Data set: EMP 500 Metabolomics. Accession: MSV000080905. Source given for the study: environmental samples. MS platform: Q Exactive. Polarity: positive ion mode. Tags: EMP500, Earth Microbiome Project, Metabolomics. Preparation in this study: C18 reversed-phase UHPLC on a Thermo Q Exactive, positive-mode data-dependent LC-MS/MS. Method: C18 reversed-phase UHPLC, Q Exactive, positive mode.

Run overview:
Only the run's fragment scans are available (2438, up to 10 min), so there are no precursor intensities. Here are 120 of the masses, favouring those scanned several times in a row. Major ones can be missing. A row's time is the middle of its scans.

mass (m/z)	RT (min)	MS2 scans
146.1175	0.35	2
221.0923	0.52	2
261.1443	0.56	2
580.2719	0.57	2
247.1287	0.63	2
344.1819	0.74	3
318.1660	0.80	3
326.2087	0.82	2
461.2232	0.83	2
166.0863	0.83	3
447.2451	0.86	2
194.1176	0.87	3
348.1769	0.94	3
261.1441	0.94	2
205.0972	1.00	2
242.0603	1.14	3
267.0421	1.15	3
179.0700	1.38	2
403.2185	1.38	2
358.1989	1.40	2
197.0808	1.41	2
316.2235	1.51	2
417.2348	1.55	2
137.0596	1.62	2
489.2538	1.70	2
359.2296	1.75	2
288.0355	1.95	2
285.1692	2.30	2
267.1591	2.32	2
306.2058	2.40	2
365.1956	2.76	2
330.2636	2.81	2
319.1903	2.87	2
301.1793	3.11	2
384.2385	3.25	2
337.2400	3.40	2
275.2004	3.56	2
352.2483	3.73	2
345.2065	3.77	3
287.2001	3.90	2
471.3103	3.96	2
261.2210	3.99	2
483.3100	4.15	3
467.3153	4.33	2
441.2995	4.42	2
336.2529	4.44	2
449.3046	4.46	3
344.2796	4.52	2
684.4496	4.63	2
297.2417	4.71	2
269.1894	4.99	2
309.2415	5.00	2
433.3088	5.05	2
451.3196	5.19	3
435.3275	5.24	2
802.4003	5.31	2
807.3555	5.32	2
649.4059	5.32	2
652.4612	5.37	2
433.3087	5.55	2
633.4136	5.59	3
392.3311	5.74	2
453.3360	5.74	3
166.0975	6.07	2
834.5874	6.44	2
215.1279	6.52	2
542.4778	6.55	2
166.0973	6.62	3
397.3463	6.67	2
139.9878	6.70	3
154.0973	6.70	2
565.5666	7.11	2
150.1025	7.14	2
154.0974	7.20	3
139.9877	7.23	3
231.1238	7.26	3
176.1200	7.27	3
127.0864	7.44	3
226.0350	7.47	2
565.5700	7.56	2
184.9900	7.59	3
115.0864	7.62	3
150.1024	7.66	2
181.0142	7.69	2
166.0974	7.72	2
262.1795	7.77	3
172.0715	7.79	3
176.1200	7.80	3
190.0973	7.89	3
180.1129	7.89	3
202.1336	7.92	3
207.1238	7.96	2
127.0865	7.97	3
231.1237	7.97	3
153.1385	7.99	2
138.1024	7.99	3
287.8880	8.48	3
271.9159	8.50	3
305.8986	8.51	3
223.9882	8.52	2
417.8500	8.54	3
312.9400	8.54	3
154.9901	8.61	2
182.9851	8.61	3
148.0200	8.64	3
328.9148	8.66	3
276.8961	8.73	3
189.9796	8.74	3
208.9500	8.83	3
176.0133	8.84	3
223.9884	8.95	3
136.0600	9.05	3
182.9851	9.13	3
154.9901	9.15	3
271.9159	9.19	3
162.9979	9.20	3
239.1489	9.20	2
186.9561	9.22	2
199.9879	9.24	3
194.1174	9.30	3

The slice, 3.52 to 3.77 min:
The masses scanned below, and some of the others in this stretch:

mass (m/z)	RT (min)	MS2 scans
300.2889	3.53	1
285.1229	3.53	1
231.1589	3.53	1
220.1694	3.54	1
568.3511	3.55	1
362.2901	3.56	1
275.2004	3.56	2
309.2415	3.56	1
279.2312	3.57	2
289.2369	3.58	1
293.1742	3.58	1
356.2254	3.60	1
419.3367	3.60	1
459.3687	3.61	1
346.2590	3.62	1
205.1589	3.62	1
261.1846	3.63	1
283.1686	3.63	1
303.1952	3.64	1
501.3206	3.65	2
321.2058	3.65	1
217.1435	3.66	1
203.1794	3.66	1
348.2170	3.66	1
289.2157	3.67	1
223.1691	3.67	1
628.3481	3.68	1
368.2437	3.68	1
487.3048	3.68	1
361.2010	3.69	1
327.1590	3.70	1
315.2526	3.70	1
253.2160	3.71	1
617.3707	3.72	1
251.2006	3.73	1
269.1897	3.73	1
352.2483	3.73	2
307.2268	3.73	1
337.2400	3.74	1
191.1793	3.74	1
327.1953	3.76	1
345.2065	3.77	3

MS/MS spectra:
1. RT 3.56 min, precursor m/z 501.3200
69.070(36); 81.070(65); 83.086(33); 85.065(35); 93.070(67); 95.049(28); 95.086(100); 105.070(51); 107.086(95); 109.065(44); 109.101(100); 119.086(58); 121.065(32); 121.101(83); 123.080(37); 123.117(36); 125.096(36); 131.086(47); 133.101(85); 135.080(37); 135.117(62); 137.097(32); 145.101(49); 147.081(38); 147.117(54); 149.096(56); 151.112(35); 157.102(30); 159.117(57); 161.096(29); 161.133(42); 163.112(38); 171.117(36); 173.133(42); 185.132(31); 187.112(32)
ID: Ion formula C30H45O6+; adduct and structure open. Confidence 0.99.
Peaks:
- 187.112 C13H15O+
- 185.132 C14H17+
- 173.133 C13H17+
- 171.117 C13H15+
- 163.112 C11H15O+
- 161.133 C12H17+
- 161.096 C11H13O+
- 157.102 C12H13+
- 151.112 C10H15O+
- 149.096 C10H13O+
- 147.081 C10H11O+
- 137.097 C9H13O+
- 135.080 C9H11O+
- 131.086 C10H11+
- 125.096 C8H13O+
- 123.117 C9H15+
- 123.080 C8H11O+
- 121.065 C8H9O+
- 119.086 C9H11+
- 109.101 C8H13+
- 109.065 C7H9O+
- 107.086 C8H11+
- 105.070 C8H9+
- 95.086 C7H11+
- 95.049 C6H7O+
- 93.070 C7H9+
- 85.065 C5H9O+
- 83.086 C6H11+
- 81.070 C6H9+
- 69.070 C5H9+

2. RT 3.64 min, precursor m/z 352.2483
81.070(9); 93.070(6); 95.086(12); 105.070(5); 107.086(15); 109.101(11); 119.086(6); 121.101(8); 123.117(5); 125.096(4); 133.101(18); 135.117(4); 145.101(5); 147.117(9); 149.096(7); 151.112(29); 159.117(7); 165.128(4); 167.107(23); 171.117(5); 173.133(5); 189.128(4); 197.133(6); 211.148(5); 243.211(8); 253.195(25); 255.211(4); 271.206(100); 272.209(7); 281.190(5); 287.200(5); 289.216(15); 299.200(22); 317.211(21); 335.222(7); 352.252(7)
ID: Ion C20H34NO4+, likely [M+NH4]+ of C20H30O4; structure open. Confidence 0.99.
Peaks:
- 352.252 precursor
- 335.222 C20H31O4+ loss of NH3
- 317.211 C20H29O3+ loss of H2O + NH3
- 299.200 C20H27O2+ loss of 2 H2O + NH3
- 289.216 C19H29O2+ loss of CH5NO2
- 287.200 C19H27O2+
- 281.190 C20H25O+
- 271.206 C19H27O+
- 255.211 C19H27+
- 253.195 C19H25+
- 243.211 C18H27+
- 189.128 C13H17O+
- 173.133 C13H17+
- 171.117 C13H15+
- 167.107 C10H15O2+
- 165.128 C11H17O+
- 151.112 C10H15O+
- 149.096 C10H13O+
- 125.096 C8H13O+
- 123.117 C9H15+
- 119.086 C9H11+
- 109.101 C8H13+
- 107.086 C8H11+
- 105.070 C8H9+
- 95.086 C7H11+
- 93.070 C7H9+
- 81.070 C6H9+

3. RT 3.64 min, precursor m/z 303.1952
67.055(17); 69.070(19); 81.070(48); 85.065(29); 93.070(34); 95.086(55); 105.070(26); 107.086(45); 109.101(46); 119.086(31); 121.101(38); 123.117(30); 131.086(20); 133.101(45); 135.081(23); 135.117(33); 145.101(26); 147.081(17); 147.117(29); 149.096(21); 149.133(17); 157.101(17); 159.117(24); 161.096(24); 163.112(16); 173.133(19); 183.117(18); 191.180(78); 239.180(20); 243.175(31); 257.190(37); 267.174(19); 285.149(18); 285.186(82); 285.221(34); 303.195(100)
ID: Ion formula C19H27O3+; adduct and structure open. Confidence 0.99.
Peaks:
- 303.195 precursor
- 285.186 C19H25O2+ loss of H2O
- 267.174 C19H23O+ loss of 2 H2O
- 257.190 C18H25O+ loss of CH2O2
- 243.175 C17H23O+ loss of C2H4O2
- 239.180 C18H23+ loss of CH2O2 + H2O
- 191.180 C14H23+
- 183.117 C14H15+
- 173.133 C13H17+
- 163.112 C11H15O+
- 161.096 C11H13O+
- 157.101 C12H13+
- 149.133 C11H17+
- 149.096 C10H13O+
- 147.081 C10H11O+
- 135.081 C9H11O+
- 131.086 C10H11+
- 123.117 C9H15+
- 119.086 C9H11+
- 109.101 C8H13+
- 107.086 C8H11+
- 105.070 C8H9+
- 95.086 C7H11+
- 93.070 C7H9+
- 85.065 C5H9O+
- 81.070 C6H9+
- 69.070 C5H9+
- 67.055 C5H7+

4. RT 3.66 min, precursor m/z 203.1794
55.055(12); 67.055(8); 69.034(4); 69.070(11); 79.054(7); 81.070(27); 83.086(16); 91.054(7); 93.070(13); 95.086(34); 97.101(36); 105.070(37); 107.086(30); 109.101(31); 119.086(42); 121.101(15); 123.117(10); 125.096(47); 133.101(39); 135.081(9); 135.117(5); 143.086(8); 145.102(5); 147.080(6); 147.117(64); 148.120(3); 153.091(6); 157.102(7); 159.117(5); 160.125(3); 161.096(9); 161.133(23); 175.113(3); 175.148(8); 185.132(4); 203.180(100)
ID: Ion formula C15H23+; adduct and structure open. Confidence 1.00.
Peaks:
- 203.180 precursor
- 175.148 C13H19+ loss of C2H4
- 161.133 C12H17+ loss of C3H6
- 123.117 C9H15+ loss of C6H8
- 119.086 C9H11+ loss of C6H12
- 109.101 C8H13+ loss of C7H10
- 107.086 C8H11+ loss of C7H12
- 105.070 C8H9+ loss of C7H14
- 97.101 C7H13+
- 95.086 C7H11+
- 93.070 C7H9+
- 91.054 C7H7+
- 83.086 C6H11+
- 81.070 C6H9+
- 79.054 C6H7+
- 69.070 C5H9+
- 67.055 C5H7+
- 55.055 C4H7+

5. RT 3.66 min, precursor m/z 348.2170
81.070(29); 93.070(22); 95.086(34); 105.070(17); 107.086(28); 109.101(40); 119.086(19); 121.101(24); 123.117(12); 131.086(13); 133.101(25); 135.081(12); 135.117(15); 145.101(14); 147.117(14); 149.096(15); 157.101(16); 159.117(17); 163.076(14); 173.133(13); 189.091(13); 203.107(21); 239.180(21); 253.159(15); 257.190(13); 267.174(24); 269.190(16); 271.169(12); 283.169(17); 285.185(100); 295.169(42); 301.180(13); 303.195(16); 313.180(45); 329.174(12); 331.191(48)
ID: Ion formula C20H30NO4+; adduct and structure open. Confidence 1.00.
Peaks:
- 331.191 C20H27O4+ loss of NH3
- 313.180 C20H25O3+ loss of H2O + NH3
- 303.195 C19H27O3+ loss of CH3NO
- 301.180 C19H25O3+ loss of CH5NO
- 295.169 C20H23O2+ loss of 2 H2O + NH3
- 285.185 C19H25O2+ loss of CH5NO2
- 283.169 C19H23O2+
- 271.169 C18H23O2+ loss of C2H7NO2
- 269.190 C19H25O+ loss of CH5NO3
- 267.174 C19H23O+
- 257.190 C18H25O+ loss of C2H5NO3
- 253.159 C18H21O+
- 239.180 C18H23+
- 203.107 C13H15O2+
- 189.091 C12H13O2+
- 173.133 C13H17+
- 163.076 C10H11O2+
- 157.101 C12H13+
- 149.096 C10H13O+
- 135.081 C9H11O+
- 131.086 C10H11+
- 123.117 C9H15+
- 119.086 C9H11+
- 109.101 C8H13+
- 107.086 C8H11+
- 105.070 C8H9+
- 95.086 C7H11+
- 93.070 C7H9+
- 81.070 C6H9+

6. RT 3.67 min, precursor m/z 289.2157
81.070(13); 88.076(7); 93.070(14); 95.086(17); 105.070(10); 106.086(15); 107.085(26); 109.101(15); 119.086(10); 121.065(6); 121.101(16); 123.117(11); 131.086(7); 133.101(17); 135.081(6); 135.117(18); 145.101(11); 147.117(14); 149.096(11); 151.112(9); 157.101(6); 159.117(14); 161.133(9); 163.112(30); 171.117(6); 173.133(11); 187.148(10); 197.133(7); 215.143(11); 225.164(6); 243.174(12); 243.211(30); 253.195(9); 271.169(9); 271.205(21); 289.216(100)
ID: Ion formula C19H29O2+; adduct and structure open. Confidence 1.00.
Peaks:
- 289.216 precursor
- 271.205 C19H27O+ loss of H2O
- 253.195 C19H25+ loss of 2 H2O
- 243.211 C18H27+ loss of CH2O2
- 243.174 C17H23O+ loss of C2H6O
- 225.164 C17H21+
- 215.143 C15H19O+ loss of C4H10O
- 187.148 C14H19+
- 173.133 C13H17+
- 171.117 C13H15+
- 163.112 C11H15O+
- 161.133 C12H17+
- 157.101 C12H13+
- 151.112 C10H15O+
- 149.096 C10H13O+
- 135.081 C9H11O+
- 131.086 C10H11+
- 123.117 C9H15+
- 121.065 C8H9O+
- 119.086 C9H11+
- 109.101 C8H13+
- 107.085 C8H11+
- 105.070 C8H9+
- 95.086 C7H11+
- 93.070 C7H9+
- 81.070 C6H9+

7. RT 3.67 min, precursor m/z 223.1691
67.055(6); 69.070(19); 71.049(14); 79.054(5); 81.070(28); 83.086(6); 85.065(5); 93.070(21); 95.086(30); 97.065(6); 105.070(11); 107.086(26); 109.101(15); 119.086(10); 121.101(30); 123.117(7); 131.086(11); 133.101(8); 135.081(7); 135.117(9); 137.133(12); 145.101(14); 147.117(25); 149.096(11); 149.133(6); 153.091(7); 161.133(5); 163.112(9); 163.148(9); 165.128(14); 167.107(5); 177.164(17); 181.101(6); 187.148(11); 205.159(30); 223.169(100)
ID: Ion formula C14H23O2+; adduct and structure open. Confidence 1.00.
Peaks:
- 223.169 precursor
- 205.159 C14H21O+ loss of H2O
- 187.148 C14H19+ loss of 2 H2O
- 177.164 C13H21+ loss of CH2O2
- 167.107 C10H15O2+ loss of C4H8
- 165.128 C11H17O+ loss of C3H6O
- 163.148 C12H19+ loss of C2H4O2
- 163.112 C11H15O+ loss of C3H8O
- 161.133 C12H17+ loss of C2H6O2
- 153.091 C9H13O2+ loss of C5H10
- 149.133 C11H17+ loss of C3H6O2
- 149.096 C10H13O+ loss of C4H10O
- 137.133 C10H17+ loss of C4H6O2
- 135.081 C9H11O+ loss of C5H12O
- 123.117 C9H15+
- 119.086 C9H11+
- 109.101 C8H13+
- 107.086 C8H11+
- 105.070 C8H9+
- 97.065 C6H9O+
- 95.086 C7H11+
- 93.070 C7H9+
- 85.065 C5H9O+
- 83.086 C6H11+
- 81.070 C6H9+
- 79.054 C6H7+
- 71.049 C4H7O+
- 69.070 C5H9+
- 67.055 C5H7+

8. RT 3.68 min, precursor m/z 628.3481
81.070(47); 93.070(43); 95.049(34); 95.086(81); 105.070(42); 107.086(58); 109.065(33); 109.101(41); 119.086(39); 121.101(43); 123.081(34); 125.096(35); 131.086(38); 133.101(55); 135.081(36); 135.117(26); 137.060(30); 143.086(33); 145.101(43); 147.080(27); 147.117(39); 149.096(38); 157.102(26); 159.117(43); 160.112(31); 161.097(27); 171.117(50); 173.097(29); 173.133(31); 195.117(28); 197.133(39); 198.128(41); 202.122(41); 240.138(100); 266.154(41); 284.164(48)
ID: Candidate ion formulas, none certain: C35H50NO9+, score 0.55. Assuming C35H50NO9+: fragment formulas: 284.164 C18H22NO2+, 266.154 C18H20NO+, 240.138 C16H18NO+, 202.122 C13H16NO+, 198.128 C14H16N+, 197.133 C15H17+, 195.117 C15H15+, 173.133 C13H17+, 173.097 C12H13O+, 171.117 C13H15+, 161.097 C11H13O+, 160.112 C11H14N+, 157.102 C12H13+, 149.096 C10H13O+, 147.080 C10H11O+, 143.086 C11H11+, 137.060 C8H9O2+, 135.081 C9H11O+, 131.086 C10H11+, 125.096 C8H13O+, 123.081 C8H11O+, 119.086 C9H11+, 109.101 C8H13+, 109.065 C7H9O+, 107.086 C8H11+, 105.070 C8H9+, 95.086 C7H11+, 95.049 C6H7O+, 93.070 C7H9+, 81.070 C6H9+.

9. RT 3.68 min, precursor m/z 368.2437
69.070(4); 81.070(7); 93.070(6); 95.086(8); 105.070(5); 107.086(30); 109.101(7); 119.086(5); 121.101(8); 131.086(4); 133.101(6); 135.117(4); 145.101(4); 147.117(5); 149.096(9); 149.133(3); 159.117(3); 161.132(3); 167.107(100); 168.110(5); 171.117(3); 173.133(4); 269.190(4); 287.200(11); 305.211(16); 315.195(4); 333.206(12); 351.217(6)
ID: Ion formula C20H34NO5+; adduct and structure open. This scan alone may not settle the call. Confidence 0.92.
Peaks:
- 351.217 C20H31O5+ loss of NH3
- 333.206 C20H29O4+ loss of H2O + NH3
- 315.195 C20H27O3+ loss of 2 H2O + NH3
- 305.211 C19H29O3+ loss of CH5NO2
- 287.200 C19H27O2+
- 269.190 C19H25O+
- 173.133 C13H17+
- 167.107 C10H15O2+
- 149.096 C10H13O+
- 131.086 C10H11+
- 119.086 C9H11+
- 109.101 C8H13+
- 107.086 C8H11+
- 105.070 C8H9+
- 95.086 C7H11+
- 93.070 C7H9+
- 81.070 C6H9+
- 69.070 C5H9+

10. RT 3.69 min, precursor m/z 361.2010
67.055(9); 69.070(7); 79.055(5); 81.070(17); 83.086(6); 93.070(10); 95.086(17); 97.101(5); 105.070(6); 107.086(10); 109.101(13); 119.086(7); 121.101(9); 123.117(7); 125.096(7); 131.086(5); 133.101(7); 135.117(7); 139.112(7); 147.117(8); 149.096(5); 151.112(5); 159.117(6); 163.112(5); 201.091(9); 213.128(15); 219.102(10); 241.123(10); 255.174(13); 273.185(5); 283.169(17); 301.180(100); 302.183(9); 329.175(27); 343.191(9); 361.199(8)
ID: Ion formula C21H29O5+; adduct and structure open. Confidence 1.00. Class: Prenol lipids.
Peaks:
- 361.199 precursor
- 343.191 C21H27O4+ loss of H2O
- 329.175 C20H25O4+ loss of CH4O
- 301.180 C19H25O3+ loss of C2H4O2
- 283.169 C19H23O2+ loss of C2H6O3
- 273.185 C18H25O2+ loss of C3H4O3
- 255.174 C18H23O+
- 241.123 C16H17O2+
- 219.102 C13H15O3+
- 213.128 C15H17O+
- 201.091 C13H13O2+
- 163.112 C11H15O+
- 151.112 C10H15O+
- 149.096 C10H13O+
- 139.112 C9H15O+
- 131.086 C10H11+
- 125.096 C8H13O+
- 123.117 C9H15+
- 119.086 C9H11+
- 109.101 C8H13+
- 107.086 C8H11+
- 105.070 C8H9+
- 97.101 C7H13+
- 95.086 C7H11+
- 93.070 C7H9+
- 83.086 C6H11+
- 81.070 C6H9+
- 79.055 C6H7+
- 69.070 C5H9+
- 67.055 C5H7+

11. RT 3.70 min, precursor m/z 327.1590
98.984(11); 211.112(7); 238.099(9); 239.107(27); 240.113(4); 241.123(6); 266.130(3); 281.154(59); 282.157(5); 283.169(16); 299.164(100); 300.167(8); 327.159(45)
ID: Ion formula C20H23O4+; adduct and structure open. Confidence 1.00.
Peaks:
- 327.159 precursor
- 299.164 C19H23O3+ loss of CO
- 283.169 C19H23O2+ loss of CO2
- 281.154 C19H21O2+ loss of CH2O2
- 241.123 C16H17O2+ loss of C4H6O2
- 239.107 C16H15O2+ loss of C4H8O2
- 211.112 C15H15O+

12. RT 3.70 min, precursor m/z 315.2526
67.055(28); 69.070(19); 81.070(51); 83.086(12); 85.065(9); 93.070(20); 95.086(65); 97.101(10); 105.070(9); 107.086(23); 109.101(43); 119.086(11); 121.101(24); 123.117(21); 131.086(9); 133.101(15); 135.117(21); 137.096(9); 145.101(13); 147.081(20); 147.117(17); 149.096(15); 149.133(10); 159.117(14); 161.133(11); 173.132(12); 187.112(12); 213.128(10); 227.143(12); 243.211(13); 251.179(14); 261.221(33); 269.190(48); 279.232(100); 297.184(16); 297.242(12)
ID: Ion C18H35O4+, likely [M+H]+ of C18H34O4; structure open. Confidence 0.79. Class: Fatty Acyls.
Peaks:
- 297.242 C18H33O3+ loss of H2O
- 279.232 C18H31O2+ loss of 2 H2O
- 261.221 C18H29O+ loss of 3 H2O
- 243.211 C18H27+
- 173.132 C13H17+
- 161.133 C12H17+
- 149.133 C11H17+
- 149.096 C10H13O+
- 147.081 C10H11O+
- 137.096 C9H13O+
- 131.086 C10H11+
- 123.117 C9H15+
- 119.086 C9H11+
- 109.101 C8H13+
- 107.086 C8H11+
- 105.070 C8H9+
- 97.101 C7H13+
- 95.086 C7H11+
- 93.070 C7H9+
- 85.065 C5H9O+
- 83.086 C6H11+
- 81.070 C6H9+
- 69.070 C5H9+
- 67.055 C5H7+

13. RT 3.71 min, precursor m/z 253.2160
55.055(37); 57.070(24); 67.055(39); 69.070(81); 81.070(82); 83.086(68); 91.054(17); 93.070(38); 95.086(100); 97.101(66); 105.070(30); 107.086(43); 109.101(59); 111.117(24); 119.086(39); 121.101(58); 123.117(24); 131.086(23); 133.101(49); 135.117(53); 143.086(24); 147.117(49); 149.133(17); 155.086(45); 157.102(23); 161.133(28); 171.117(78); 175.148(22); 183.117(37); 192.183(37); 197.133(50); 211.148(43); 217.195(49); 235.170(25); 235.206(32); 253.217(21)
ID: Ion formula C16H29O2+; adduct and structure open. Confidence 1.00.
Peaks:
- 253.217 precursor
- 235.206 C16H27O+ loss of H2O
- 217.195 C16H25+ loss of 2 H2O
- 175.148 C13H19+
- 149.133 C11H17+
- 131.086 C10H11+
- 123.117 C9H15+
- 119.086 C9H11+
- 111.117 C8H15+
- 109.101 C8H13+
- 107.086 C8H11+
- 105.070 C8H9+
- 97.101 C7H13+
- 95.086 C7H11+
- 93.070 C7H9+
- 91.054 C7H7+
- 83.086 C6H11+
- 81.070 C6H9+
- 69.070 C5H9+
- 67.055 C5H7+
- 57.070 C4H9+
- 55.055 C4H7+

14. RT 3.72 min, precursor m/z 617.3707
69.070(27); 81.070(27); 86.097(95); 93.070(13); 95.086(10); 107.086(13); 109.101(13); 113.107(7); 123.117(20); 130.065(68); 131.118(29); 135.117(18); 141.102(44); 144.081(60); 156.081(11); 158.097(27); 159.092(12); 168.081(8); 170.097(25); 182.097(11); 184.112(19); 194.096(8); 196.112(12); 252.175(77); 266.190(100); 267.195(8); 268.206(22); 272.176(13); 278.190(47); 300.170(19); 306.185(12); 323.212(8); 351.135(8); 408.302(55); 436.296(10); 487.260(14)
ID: Candidate ion formulas, none certain: C34H54N2O6P+, score 0.12. Small ions: 170.097 C12H12N+, 159.092 C10H11N2+, 158.097 C11H12N+, 156.081 C11H10N+, 144.081 C10H10N+, 141.102 C7H13N2O+, 131.118 C6H15N2O+, 130.065 C9H8N+, 123.117 C9H15+, 113.107 C6H13N2+, 109.101 C8H13+, 107.086 C8H11+, 95.086 C7H11+, 93.070 C7H9+, 86.097 C5H12N+, 81.070 C6H9+, 69.070 C5H9+.

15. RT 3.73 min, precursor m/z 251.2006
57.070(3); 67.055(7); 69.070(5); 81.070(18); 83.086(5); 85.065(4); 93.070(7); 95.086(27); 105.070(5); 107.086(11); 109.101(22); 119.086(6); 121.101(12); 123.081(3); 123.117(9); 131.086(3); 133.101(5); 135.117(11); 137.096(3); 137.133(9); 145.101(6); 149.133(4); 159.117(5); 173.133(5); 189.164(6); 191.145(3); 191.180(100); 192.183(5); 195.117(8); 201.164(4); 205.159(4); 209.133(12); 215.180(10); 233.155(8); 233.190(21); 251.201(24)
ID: Ion C16H27O2+, likely [M+H]+ of C16H26O2; structure open. Confidence 0.97.
Peaks:
- 251.201 precursor
- 233.190 C16H25O+ loss of H2O
- 215.180 C16H23+ loss of 2 H2O
- 201.164 C15H21+
- 191.180 C14H23+ loss of C2H4O2
- 189.164 C14H21+ loss of C2H6O2
- 173.133 C13H17+
- 137.133 C10H17+
- 123.117 C9H15+
- 119.086 C9H11+
- 109.101 C8H13+
- 107.086 C8H11+
- 105.070 C8H9+
- 95.086 C7H11+
- 93.070 C7H9+
- 85.065 C5H9O+
- 83.086 C6H11+
- 81.070 C6H9+
- 69.070 C5H9+
- 67.055 C5H7+
Structure candidates for C16H26O2 [M+H]+, most likely first:
- Sclareolide, CC1(C)CCCC2(C)C1CCC1(C)OC(=O)CC12 0.23
- something else 0.77

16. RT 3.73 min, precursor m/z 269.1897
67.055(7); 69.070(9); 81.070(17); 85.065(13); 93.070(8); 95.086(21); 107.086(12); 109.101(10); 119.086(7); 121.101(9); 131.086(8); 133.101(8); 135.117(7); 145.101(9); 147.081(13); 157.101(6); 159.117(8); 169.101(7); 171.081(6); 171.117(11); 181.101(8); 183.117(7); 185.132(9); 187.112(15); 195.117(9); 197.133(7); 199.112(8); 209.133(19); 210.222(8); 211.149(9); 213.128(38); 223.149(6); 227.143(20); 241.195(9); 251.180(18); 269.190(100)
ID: Ion formula C19H25O+; adduct and structure open. Confidence 1.00.
Peaks:
- 269.190 precursor
- 251.180 C19H23+ loss of H2O
- 241.195 C18H25+ loss of CO
- 227.143 C16H19O+ loss of C3H6
- 223.149 C17H19+ loss of C2H6O
- 213.128 C15H17O+ loss of C4H8
- 211.149 C16H19+ loss of C3H6O
- 209.133 C16H17+ loss of C3H8O
- 199.112 C14H15O+ loss of C5H10
- 197.133 C15H17+ loss of C4H8O
- 195.117 C15H15+ loss of C4H10O
- 187.112 C13H15O+ loss of C6H10
- 185.132 C14H17+ loss of C5H8O
- 183.117 C14H15+ loss of C5H10O
- 181.101 C14H13+ loss of C5H12O
- 171.117 C13H15+ loss of C6H10O
- 171.081 C12H11O+ loss of C7H14
- 169.101 C13H13+
- 157.101 C12H13+
- 147.081 C10H11O+
- 131.086 C10H11+
- 119.086 C9H11+
- 109.101 C8H13+
- 107.086 C8H11+
- 95.086 C7H11+
- 93.070 C7H9+
- 85.065 C5H9O+
- 81.070 C6H9+
- 69.070 C5H9+
- 67.055 C5H7+

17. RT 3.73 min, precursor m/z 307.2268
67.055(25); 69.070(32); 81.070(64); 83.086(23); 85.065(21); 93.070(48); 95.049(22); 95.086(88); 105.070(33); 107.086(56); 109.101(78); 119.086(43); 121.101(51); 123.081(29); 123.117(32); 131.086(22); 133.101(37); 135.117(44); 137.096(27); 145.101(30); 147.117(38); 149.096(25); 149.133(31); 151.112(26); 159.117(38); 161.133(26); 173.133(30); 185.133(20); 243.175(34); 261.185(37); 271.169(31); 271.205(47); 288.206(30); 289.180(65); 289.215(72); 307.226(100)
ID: Ion formula C19H31O3+; adduct and structure open. Confidence 1.00.
Peaks:
- 307.226 precursor
- 289.215 C19H29O2+ loss of H2O
- 271.205 C19H27O+ loss of 2 H2O
- 261.185 C17H25O2+ loss of C2H6O
- 243.175 C17H23O+
- 173.133 C13H17+
- 161.133 C12H17+
- 151.112 C10H15O+
- 149.133 C11H17+
- 149.096 C10H13O+
- 137.096 C9H13O+
- 131.086 C10H11+
- 123.117 C9H15+
- 123.081 C8H11O+
- 119.086 C9H11+
- 109.101 C8H13+
- 107.086 C8H11+
- 105.070 C8H9+
- 95.086 C7H11+
- 95.049 C6H7O+
- 93.070 C7H9+
- 85.065 C5H9O+
- 83.086 C6H11+
- 81.070 C6H9+
- 69.070 C5H9+
- 67.055 C5H7+

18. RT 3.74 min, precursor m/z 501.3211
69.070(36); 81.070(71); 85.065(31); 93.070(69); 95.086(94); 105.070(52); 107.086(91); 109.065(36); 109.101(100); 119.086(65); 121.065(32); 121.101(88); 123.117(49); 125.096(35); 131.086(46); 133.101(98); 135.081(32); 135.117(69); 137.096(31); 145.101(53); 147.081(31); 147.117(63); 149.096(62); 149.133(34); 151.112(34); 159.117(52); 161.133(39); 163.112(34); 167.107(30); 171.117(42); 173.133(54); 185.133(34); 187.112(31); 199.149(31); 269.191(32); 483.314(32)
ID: Ion formula C30H45O6+; adduct and structure open. Confidence 0.99.
Peaks:
- 269.191 C19H25O+
- 199.149 C15H19+
- 187.112 C13H15O+
- 185.133 C14H17+
- 173.133 C13H17+
- 171.117 C13H15+
- 167.107 C10H15O2+
- 163.112 C11H15O+
- 161.133 C12H17+
- 151.112 C10H15O+
- 149.133 C11H17+
- 149.096 C10H13O+
- 147.081 C10H11O+
- 137.096 C9H13O+
- 135.081 C9H11O+
- 131.086 C10H11+
- 125.096 C8H13O+
- 123.117 C9H15+
- 121.065 C8H9O+
- 119.086 C9H11+
- 109.101 C8H13+
- 109.065 C7H9O+
- 107.086 C8H11+
- 105.070 C8H9+
- 95.086 C7H11+
- 93.070 C7H9+
- 85.065 C5H9O+
- 81.070 C6H9+
- 69.070 C5H9+

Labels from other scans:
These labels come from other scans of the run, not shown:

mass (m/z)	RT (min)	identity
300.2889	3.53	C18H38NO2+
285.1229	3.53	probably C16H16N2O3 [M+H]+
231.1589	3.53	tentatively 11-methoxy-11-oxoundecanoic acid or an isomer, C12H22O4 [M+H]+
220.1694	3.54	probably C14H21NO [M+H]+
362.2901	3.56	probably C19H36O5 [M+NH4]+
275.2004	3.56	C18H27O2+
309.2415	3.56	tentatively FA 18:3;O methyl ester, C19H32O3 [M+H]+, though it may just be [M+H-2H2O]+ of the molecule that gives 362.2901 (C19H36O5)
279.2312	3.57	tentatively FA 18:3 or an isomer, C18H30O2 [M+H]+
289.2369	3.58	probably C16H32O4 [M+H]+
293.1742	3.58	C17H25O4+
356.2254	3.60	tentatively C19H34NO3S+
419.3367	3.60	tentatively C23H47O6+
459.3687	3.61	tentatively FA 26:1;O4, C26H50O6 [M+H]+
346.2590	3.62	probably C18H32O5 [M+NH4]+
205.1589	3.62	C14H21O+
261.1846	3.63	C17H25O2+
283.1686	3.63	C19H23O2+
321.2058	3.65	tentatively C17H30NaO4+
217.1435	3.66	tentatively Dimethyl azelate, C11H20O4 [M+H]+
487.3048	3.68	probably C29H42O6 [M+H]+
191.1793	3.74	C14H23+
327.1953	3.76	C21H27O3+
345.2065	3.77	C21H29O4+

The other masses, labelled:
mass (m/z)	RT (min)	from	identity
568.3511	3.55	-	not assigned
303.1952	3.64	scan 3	C19H27O3+
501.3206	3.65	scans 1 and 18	C30H45O6+
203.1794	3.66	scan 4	C15H23+
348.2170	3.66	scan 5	C20H30NO4+
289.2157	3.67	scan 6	C19H29O2+
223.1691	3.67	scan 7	C14H23O2+
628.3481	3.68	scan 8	not assigned
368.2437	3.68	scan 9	probably C20H34NO5+
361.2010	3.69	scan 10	C21H29O5+
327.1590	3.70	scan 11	C20H23O4+
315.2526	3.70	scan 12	probably C18H34O4 [M+H]+
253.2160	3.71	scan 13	C16H29O2+
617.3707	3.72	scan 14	not assigned
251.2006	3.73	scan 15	probably C16H26O2 [M+H]+
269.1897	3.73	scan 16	C19H25O+
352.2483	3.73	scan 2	probably C20H30O4 [M+NH4]+
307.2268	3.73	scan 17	C19H31O3+
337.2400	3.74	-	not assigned